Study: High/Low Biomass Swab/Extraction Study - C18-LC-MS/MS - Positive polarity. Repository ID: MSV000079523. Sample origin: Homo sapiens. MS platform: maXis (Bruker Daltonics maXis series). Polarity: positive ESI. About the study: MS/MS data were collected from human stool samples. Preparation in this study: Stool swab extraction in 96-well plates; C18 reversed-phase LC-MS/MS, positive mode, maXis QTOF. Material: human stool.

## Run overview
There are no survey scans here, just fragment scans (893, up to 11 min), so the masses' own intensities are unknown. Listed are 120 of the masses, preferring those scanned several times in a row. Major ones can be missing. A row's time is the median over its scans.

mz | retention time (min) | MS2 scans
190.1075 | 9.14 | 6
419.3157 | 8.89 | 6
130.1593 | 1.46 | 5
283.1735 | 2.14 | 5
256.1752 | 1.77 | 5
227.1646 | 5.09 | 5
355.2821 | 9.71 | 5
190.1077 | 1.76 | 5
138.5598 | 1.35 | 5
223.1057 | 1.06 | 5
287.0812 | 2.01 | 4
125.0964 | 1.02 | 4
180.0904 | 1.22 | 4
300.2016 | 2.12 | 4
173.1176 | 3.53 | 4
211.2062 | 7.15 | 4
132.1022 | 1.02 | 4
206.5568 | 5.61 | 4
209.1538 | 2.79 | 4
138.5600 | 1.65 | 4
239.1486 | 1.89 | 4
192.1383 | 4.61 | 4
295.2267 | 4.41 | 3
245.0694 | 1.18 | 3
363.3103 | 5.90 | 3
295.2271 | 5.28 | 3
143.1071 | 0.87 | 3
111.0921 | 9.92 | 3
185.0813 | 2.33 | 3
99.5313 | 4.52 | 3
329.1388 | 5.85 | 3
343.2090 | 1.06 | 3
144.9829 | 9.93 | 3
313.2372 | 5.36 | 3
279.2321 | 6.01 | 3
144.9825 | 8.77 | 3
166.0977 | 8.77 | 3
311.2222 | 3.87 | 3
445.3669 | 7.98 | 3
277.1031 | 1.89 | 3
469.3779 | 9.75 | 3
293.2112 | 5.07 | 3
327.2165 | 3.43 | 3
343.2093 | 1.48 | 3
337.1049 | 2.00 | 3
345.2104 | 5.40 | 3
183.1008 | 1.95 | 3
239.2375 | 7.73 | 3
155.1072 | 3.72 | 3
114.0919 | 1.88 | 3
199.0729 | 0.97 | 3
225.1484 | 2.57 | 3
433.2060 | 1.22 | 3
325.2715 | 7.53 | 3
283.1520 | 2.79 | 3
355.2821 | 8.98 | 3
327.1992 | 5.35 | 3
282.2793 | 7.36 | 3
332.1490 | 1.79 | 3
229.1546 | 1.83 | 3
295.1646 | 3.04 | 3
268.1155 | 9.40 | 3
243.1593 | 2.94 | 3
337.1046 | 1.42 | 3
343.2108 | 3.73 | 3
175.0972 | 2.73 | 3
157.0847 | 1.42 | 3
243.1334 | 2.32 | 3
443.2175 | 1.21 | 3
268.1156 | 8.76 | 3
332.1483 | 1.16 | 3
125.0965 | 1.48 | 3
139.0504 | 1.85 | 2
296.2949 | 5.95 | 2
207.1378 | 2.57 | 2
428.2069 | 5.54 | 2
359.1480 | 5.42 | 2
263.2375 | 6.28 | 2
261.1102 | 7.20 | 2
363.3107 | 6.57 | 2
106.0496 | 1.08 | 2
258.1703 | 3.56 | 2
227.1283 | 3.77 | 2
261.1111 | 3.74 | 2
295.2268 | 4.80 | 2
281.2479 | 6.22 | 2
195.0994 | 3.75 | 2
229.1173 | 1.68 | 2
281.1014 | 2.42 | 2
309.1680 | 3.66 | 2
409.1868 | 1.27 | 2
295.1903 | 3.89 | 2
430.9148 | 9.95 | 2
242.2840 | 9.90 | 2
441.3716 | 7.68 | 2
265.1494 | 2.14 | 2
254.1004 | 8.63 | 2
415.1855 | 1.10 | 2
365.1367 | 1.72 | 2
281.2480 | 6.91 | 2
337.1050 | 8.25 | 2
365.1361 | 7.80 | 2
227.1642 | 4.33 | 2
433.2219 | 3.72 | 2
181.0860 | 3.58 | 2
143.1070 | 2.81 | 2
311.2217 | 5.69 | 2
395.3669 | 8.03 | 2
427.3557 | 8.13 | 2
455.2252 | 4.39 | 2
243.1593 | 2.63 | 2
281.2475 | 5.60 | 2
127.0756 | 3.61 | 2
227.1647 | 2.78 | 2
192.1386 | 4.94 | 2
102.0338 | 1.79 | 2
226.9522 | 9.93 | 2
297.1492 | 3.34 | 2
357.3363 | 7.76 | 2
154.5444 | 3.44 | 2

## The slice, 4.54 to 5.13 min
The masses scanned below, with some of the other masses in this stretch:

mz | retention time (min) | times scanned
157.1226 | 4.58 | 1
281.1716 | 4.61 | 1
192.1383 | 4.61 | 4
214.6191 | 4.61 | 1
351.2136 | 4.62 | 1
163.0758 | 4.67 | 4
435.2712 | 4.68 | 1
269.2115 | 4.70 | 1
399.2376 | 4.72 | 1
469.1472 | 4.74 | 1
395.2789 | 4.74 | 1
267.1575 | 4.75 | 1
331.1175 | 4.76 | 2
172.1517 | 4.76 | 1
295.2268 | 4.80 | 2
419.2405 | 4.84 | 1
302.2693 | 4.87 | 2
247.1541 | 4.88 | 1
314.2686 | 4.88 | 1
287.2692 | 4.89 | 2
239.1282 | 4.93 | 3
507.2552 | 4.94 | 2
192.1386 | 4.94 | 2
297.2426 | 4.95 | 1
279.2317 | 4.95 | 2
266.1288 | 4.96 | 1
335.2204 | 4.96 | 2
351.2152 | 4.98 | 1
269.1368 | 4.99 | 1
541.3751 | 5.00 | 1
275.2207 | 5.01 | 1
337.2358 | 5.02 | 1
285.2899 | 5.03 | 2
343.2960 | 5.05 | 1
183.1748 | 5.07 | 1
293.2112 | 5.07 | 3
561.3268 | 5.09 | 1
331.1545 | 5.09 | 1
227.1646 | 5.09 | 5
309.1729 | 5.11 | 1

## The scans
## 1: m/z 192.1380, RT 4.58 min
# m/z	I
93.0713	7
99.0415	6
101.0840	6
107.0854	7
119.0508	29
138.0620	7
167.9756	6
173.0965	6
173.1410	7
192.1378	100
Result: Ion C12H18NO+, likely [M+H]+ of C12H17NO; structure open.

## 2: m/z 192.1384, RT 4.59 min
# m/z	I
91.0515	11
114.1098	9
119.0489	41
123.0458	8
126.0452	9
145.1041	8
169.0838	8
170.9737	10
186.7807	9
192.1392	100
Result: Ion formula probably C12H18NO+.

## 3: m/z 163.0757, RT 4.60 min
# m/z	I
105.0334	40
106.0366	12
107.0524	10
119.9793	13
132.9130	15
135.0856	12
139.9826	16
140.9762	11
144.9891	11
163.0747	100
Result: Ion C10H11O2+, likely [M+H]+ of C10H10O2; structure open.

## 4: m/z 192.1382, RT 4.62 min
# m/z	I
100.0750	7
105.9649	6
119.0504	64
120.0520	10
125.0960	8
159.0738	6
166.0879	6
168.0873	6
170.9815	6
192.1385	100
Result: Tentatively DEET, CCN(CC)C(=O)c1cccc(C)c1 (C12H17NO, [M+H]+). Class: Benzene and substituted derivatives.
Peaks:
- 100.0750: C5H10NO+ (loss of C7H8)
- 119.0504: C8H7O+ (loss of C4H11N)
- 125.0960: C8H13O+ (loss of C4H5N)
- 192.1385: precursor
Candidates for C12H17NO [M+H]+, with the chance of each:
- DEET, CCN(CC)C(=O)c1cccc(C)c1: 0.58
- N,N-diethyl-4-methylbenzamide, CCN(CC)C(=O)c1ccc(C)cc1: 0.03
- none of these: 0.39

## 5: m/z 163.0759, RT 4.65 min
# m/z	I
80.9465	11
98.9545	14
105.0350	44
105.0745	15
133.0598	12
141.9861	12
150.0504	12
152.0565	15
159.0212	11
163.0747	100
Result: Ion formula probably C10H11O2+. May be an in-source fragment.

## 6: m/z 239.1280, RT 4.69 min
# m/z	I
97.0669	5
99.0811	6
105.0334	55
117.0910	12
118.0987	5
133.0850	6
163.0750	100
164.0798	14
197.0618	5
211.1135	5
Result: Ion C13H19O4+, likely [M+H]+ of C13H18O4; structure open. Class: Benzene and substituted derivatives.
Peaks:
- 99.0811: C6H11O+ (loss of C7H8O3)
- 105.0334: C7H5O+ (loss of C6H14O3)
- 117.0910: C6H13O2+ (loss of C7H6O2)
- 133.0850: C6H13O3+ (loss of C7H6O)
- 163.0750: C10H11O2+ (loss of C3H8O2)

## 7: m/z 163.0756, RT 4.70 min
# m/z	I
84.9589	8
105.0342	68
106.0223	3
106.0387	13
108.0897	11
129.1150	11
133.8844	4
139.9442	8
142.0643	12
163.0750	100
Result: Ion formula probably C10H11O2+. May be an in-source fragment.
Peaks:
- 105.0342: C7H5O+ (loss of C3H6O)
- 163.0750: precursor

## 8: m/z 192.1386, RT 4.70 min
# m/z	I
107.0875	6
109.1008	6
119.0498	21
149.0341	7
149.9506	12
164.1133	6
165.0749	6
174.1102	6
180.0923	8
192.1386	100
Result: Ion formula probably C12H18NO+.

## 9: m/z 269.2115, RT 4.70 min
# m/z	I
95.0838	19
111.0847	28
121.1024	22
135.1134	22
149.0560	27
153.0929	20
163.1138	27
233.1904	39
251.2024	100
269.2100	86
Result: Ion formula probably C16H29O3+. Some main peaks are unassigned, so the spectrum may be mixed.

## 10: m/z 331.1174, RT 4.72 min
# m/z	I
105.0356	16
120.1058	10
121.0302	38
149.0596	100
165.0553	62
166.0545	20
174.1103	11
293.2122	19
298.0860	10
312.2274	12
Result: Ion formula probably C18H19O6+.
Peaks:
- 149.0596: C9H9O2+ (loss of C9H10O4)
- 165.0553: C9H9O3+ (loss of C9H10O3)

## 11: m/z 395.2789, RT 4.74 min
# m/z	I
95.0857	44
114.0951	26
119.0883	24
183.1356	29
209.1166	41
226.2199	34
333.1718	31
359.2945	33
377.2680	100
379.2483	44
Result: Ion formula probably C23H39O5+. Some main peaks are unassigned, so the spectrum may be mixed.

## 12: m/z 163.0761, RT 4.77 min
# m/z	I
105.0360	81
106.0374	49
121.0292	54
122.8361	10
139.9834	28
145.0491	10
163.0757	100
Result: Composition C10H11O2+; not identified further. A better scan would help confirm this.

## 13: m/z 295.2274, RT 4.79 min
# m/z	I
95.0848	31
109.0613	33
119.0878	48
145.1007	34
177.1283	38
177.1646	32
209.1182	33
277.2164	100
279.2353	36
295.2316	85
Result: Mass differences fit H2O to 277.2164.

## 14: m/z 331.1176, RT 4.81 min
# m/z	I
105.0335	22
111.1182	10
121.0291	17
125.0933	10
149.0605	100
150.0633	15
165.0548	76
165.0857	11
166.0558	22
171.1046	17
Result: Ion formula probably C18H19O6+.
Peaks:
- 105.0335: C7H5O+
- 121.0291: C7H5O2+
- 149.0605: C9H9O2+ (loss of C9H10O4)
- 165.0548: C9H9O3+ (loss of C9H10O3)

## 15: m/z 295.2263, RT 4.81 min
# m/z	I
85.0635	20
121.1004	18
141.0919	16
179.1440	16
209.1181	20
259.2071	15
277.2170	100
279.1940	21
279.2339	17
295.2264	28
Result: Ion formula probably C18H31O3+.

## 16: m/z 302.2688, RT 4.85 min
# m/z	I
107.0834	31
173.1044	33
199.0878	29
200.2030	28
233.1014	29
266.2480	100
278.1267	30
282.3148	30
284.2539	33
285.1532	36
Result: Ion formula probably C17H36NO3+. Some main peaks are unassigned, so the spectrum may be mixed.

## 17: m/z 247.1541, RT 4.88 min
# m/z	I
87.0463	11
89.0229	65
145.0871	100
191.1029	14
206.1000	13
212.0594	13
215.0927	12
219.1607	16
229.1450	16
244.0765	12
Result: Ion formula probably C12H23O5+.
Peaks:
- 89.0229: C3H5O3+ (loss of C9H18O2)
- 145.0871: C7H13O3+ (loss of C5H10O2)
- 219.1607: C11H23O4+ (loss of CO)
- 229.1450: C12H21O4+ (loss of H2O)
Candidates for C12H22O5 [M+H]+, with the chance of each:
- butyl 2-(2-butoxy-2-oxoethoxy)acetate, CCCCOC(=O)COCC(=O)OCCCC: 0.15
- dibutyl (s)-malate, CCCCOC(=O)CC(O)C(=O)OCCCC: 0.03
- none of these: 0.82

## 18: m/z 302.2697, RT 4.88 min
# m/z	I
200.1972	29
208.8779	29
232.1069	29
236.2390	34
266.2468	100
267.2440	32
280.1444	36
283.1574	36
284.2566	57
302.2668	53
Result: Ion formula probably C17H36NO3+. Some main peaks are unassigned, so the spectrum may be mixed.

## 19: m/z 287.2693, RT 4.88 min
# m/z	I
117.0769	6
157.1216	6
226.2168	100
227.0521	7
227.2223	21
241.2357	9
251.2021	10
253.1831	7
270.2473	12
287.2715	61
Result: Ion formula probably C16H35N2O2+.
Peaks:
- 157.1216: C9H17O2+ (loss of C7H18N2)
- 226.2168: C14H28NO+ (loss of C2H7NO)
- 287.2715: precursor
Candidates for C16H34N2O2 [M+H]+, with the chance of each:
- N-[2-(2-hydroxyethylamino)ethyl]dodecanamide, CCCCCCCCCCCC(=O)NCCNCCO: 0.15
- N-[2-(2-aminoethoxy)ethyl]dodecanamide, CCCCCCCCCCCC(=O)NCCOCCN: 0.04
- none of these: 0.81

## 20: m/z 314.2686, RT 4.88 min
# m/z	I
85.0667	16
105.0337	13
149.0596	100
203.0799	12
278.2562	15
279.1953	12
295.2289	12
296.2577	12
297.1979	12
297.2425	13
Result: Ion formula probably C18H36NO3+.

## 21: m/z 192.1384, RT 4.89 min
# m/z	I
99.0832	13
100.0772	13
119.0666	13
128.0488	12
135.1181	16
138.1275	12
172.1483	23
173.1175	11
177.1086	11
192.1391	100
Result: Ion formula probably C12H18NO+.

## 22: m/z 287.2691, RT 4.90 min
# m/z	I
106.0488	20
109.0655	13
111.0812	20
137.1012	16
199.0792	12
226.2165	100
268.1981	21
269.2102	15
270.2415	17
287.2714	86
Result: Ion formula probably C16H35N2O2+.

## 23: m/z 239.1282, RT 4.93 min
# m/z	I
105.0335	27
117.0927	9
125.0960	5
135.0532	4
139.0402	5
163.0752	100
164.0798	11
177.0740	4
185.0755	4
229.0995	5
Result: Ion C13H19O4+, likely [M+H]+ of C13H18O4; structure open. A better scan would help confirm this.
Peaks:
- 105.0335: C7H5O+ (loss of C6H14O3)
- 125.0960: C8H13O+ (loss of C5H6O3)
- 139.0402: C7H7O3+ (loss of C6H12O)
- 163.0752: C10H11O2+ (loss of C3H8O2)
Candidates for C13H18O4 [M+H]+, with the chance of each:
- 1-(2-hydroxypropoxy)propan-2-yl benzoate, CC(O)COCC(C)OC(=O)c1ccccc1: 0.34
- 1-(1-hydroxypropan-2-yloxy)propan-2-yl benzoate, CC(CO)OCC(C)OC(=O)c1ccccc1: 0.07
- none of these: 0.59

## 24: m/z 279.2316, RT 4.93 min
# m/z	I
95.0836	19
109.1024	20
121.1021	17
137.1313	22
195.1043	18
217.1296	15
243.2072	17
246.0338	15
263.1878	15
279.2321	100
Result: Ion formula probably C18H31O2+. Some main peaks are unassigned, so the spectrum may be mixed.

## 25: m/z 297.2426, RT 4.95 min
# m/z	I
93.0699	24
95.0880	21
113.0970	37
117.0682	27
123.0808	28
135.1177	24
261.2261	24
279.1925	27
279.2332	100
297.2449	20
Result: Composition C18H33O3+; not identified further. Some main peaks are unassigned, so the spectrum may be mixed.

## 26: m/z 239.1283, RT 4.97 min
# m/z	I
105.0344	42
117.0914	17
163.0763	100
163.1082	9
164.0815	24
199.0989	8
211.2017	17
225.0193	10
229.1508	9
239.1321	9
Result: Ion C13H19O4+, likely [M+H]+ of C13H18O4; structure open. Class: Benzene and substituted derivatives.
Peaks:
- 105.0344: C7H5O+ (loss of C6H14O3)
- 117.0914: C6H13O2+ (loss of C7H6O2)
- 163.0763: C10H11O2+ (loss of C3H8O2)
Candidates for C13H18O4 [M+H]+, with the chance of each:
- 1-(2-hydroxypropoxy)propan-2-yl benzoate, CC(O)COCC(C)OC(=O)c1ccccc1: 0.38
- 1-(1-hydroxypropan-2-yloxy)propan-2-yl benzoate, CC(CO)OCC(C)OC(=O)c1ccccc1: 0.07
- none of these: 0.55

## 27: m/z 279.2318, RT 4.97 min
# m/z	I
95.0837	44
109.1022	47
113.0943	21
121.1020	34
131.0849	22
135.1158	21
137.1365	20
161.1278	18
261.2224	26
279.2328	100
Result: Ion formula probably C18H31O2+. Some main peaks are unassigned, so the spectrum may be mixed.

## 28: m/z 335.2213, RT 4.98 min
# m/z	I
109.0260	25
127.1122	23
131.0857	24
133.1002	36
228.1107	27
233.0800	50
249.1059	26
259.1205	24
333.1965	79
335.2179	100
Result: By mass alone: 131.0857 C10H11+.

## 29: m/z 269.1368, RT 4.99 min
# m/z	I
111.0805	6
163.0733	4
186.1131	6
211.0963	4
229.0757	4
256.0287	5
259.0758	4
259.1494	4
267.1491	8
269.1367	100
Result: Ion formula probably C12H22NaO5+. Another ion of the same compound would help confirm this.

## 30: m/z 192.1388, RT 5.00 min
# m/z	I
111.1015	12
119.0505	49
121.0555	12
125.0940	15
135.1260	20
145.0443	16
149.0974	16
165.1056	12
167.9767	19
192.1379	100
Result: Ion formula probably C12H18NO+.

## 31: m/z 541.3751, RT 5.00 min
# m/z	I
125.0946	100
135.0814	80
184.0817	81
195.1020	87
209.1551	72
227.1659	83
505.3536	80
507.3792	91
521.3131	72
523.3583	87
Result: Ion formula probably C30H53O8+. Some main peaks are unassigned, so the spectrum may be mixed.

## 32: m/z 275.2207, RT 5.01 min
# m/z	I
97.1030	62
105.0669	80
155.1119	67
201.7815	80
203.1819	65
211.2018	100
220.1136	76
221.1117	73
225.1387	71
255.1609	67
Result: Ion formula probably C15H31O4+. A better scan would help confirm this. Some main peaks are unassigned, so the spectrum may be mixed.

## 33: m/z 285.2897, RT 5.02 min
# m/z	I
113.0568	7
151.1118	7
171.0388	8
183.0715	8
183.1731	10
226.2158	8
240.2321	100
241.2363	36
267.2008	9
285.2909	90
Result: Ion C17H37N2O+, likely [M+H]+ of C17H36N2O; structure open. A better scan would help confirm this.
Peaks:
- 151.1118: C10H15O+
- 183.1731: C12H23O+ (loss of C5H14N2)
- 226.2158: C14H28NO+ (loss of C3H9N)
- 240.2321: C15H30NO+ (loss of C2H7N)
- 285.2909: precursor
Candidates for C17H36N2O [M+H]+, with the chance of each:
- N-[3-(Dimethylamino)propyl]dodecanamide, CCCCCCCCCCCC(=O)NCCCN(C)C: 0.10
- N-[2-(dimethylamino)ethyl]tridecanamide, CCCCCCCCCCCCC(=O)NCCN(C)C: 0.09
- N-[3-(ethylamino)propyl]dodecanamide, CCCCCCCCCCCC(=O)NCCCNCC: 0.06
- none of these: 0.75

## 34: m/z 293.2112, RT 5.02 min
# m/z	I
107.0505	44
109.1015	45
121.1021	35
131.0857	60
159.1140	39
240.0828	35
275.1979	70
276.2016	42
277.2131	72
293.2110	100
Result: Ion formula probably C18H29O3+. Some main peaks are unassigned, so the spectrum may be mixed.

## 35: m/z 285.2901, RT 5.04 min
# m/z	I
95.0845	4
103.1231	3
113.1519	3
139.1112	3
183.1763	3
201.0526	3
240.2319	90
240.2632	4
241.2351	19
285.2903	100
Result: Ion C17H37N2O+, likely [M+H]+ of C17H36N2O; structure open.
Peaks:
- 95.0845: C7H11+
- 240.2319: C15H30NO+ (loss of C2H7N)
- 285.2903: precursor
Candidates for C17H36N2O [M+H]+, with the chance of each:
- N-[3-(Dimethylamino)propyl]dodecanamide, CCCCCCCCCCCC(=O)NCCCN(C)C: 0.14
- N-[2-(dimethylamino)ethyl]tridecanamide, CCCCCCCCCCCCC(=O)NCCN(C)C: 0.13
- N-[3-(ethylamino)propyl]dodecanamide, CCCCCCCCCCCC(=O)NCCCNCC: 0.08
- none of these: 0.65

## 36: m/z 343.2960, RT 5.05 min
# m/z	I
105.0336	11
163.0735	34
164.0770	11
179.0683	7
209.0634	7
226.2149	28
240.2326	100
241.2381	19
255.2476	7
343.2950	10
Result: Ion formula probably C19H39N2O3+.
Peaks:
- 105.0336: C7H5O+
- 226.2149: C14H28NO+ (loss of C5H11NO2)
- 240.2326: C15H30NO+ (loss of C4H9NO2)
- 343.2950: precursor

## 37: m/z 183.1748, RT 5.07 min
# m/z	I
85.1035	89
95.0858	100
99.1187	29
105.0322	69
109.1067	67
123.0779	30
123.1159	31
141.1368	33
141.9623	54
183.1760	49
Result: Ion C12H23O+, likely [M+H]+ of C12H22O; structure open. Some main peaks are unassigned, so the spectrum may be mixed.

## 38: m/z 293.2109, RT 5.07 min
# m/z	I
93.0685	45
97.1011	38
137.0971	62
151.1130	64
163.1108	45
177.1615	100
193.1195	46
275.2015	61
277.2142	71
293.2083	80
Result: Ion formula probably C18H29O3+.

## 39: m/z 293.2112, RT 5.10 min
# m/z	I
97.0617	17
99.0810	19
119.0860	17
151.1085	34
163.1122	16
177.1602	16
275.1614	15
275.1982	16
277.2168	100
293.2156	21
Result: Composition C18H29O3+; not identified further.

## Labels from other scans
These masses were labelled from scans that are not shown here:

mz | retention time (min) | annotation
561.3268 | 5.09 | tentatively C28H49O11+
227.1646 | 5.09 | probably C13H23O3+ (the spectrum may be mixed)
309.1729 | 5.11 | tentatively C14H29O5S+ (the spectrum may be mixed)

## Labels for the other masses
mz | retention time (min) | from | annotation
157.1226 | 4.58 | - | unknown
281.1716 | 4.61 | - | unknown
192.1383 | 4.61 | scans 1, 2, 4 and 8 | tentatively DEET, C12H17NO [M+H]+
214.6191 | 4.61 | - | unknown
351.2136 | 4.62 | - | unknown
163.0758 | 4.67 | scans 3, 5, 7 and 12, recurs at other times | probably C10H10O2 [M+H]+ (perhaps background, or a peak's tail)
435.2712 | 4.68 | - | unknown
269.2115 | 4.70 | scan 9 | tentatively C16H29O3+ (the spectrum may be mixed)
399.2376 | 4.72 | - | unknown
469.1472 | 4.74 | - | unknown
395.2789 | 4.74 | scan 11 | tentatively C23H39O5+ (the spectrum may be mixed)
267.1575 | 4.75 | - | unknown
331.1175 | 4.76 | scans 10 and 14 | tentatively C18H19O6+
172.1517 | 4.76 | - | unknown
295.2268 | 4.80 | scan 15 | tentatively C18H31O3+
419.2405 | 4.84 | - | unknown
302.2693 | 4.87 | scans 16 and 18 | tentatively C17H36NO3+ (the spectrum may be mixed)
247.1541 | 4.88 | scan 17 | tentatively C12H23O5+
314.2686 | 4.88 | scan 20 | tentatively C18H36NO3+
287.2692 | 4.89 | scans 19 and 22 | tentatively C16H35N2O2+
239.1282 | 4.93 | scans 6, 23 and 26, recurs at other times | probably C13H18O4 [M+H]+ (perhaps background, or a peak's tail)
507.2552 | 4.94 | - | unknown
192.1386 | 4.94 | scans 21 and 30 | tentatively C12H18NO+
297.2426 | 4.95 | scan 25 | probably C18H33O3+ (the spectrum may be mixed)
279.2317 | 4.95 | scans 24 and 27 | tentatively C18H31O2+ (the spectrum may be mixed)
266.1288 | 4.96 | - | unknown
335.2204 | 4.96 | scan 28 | unknown
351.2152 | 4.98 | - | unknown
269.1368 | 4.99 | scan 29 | tentatively C12H22NaO5+
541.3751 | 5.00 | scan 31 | tentatively C30H53O8+ (the spectrum may be mixed)
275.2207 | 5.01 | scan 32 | tentatively C15H31O4+ (the spectrum may be mixed)
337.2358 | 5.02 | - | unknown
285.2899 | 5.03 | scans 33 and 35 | probably C17H36N2O [M+H]+
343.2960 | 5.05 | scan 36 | tentatively C19H39N2O3+
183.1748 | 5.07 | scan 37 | probably C12H22O [M+H]+ (the spectrum may be mixed)
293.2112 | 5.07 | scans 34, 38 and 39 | tentatively C18H29O3+ (the spectrum may be mixed)
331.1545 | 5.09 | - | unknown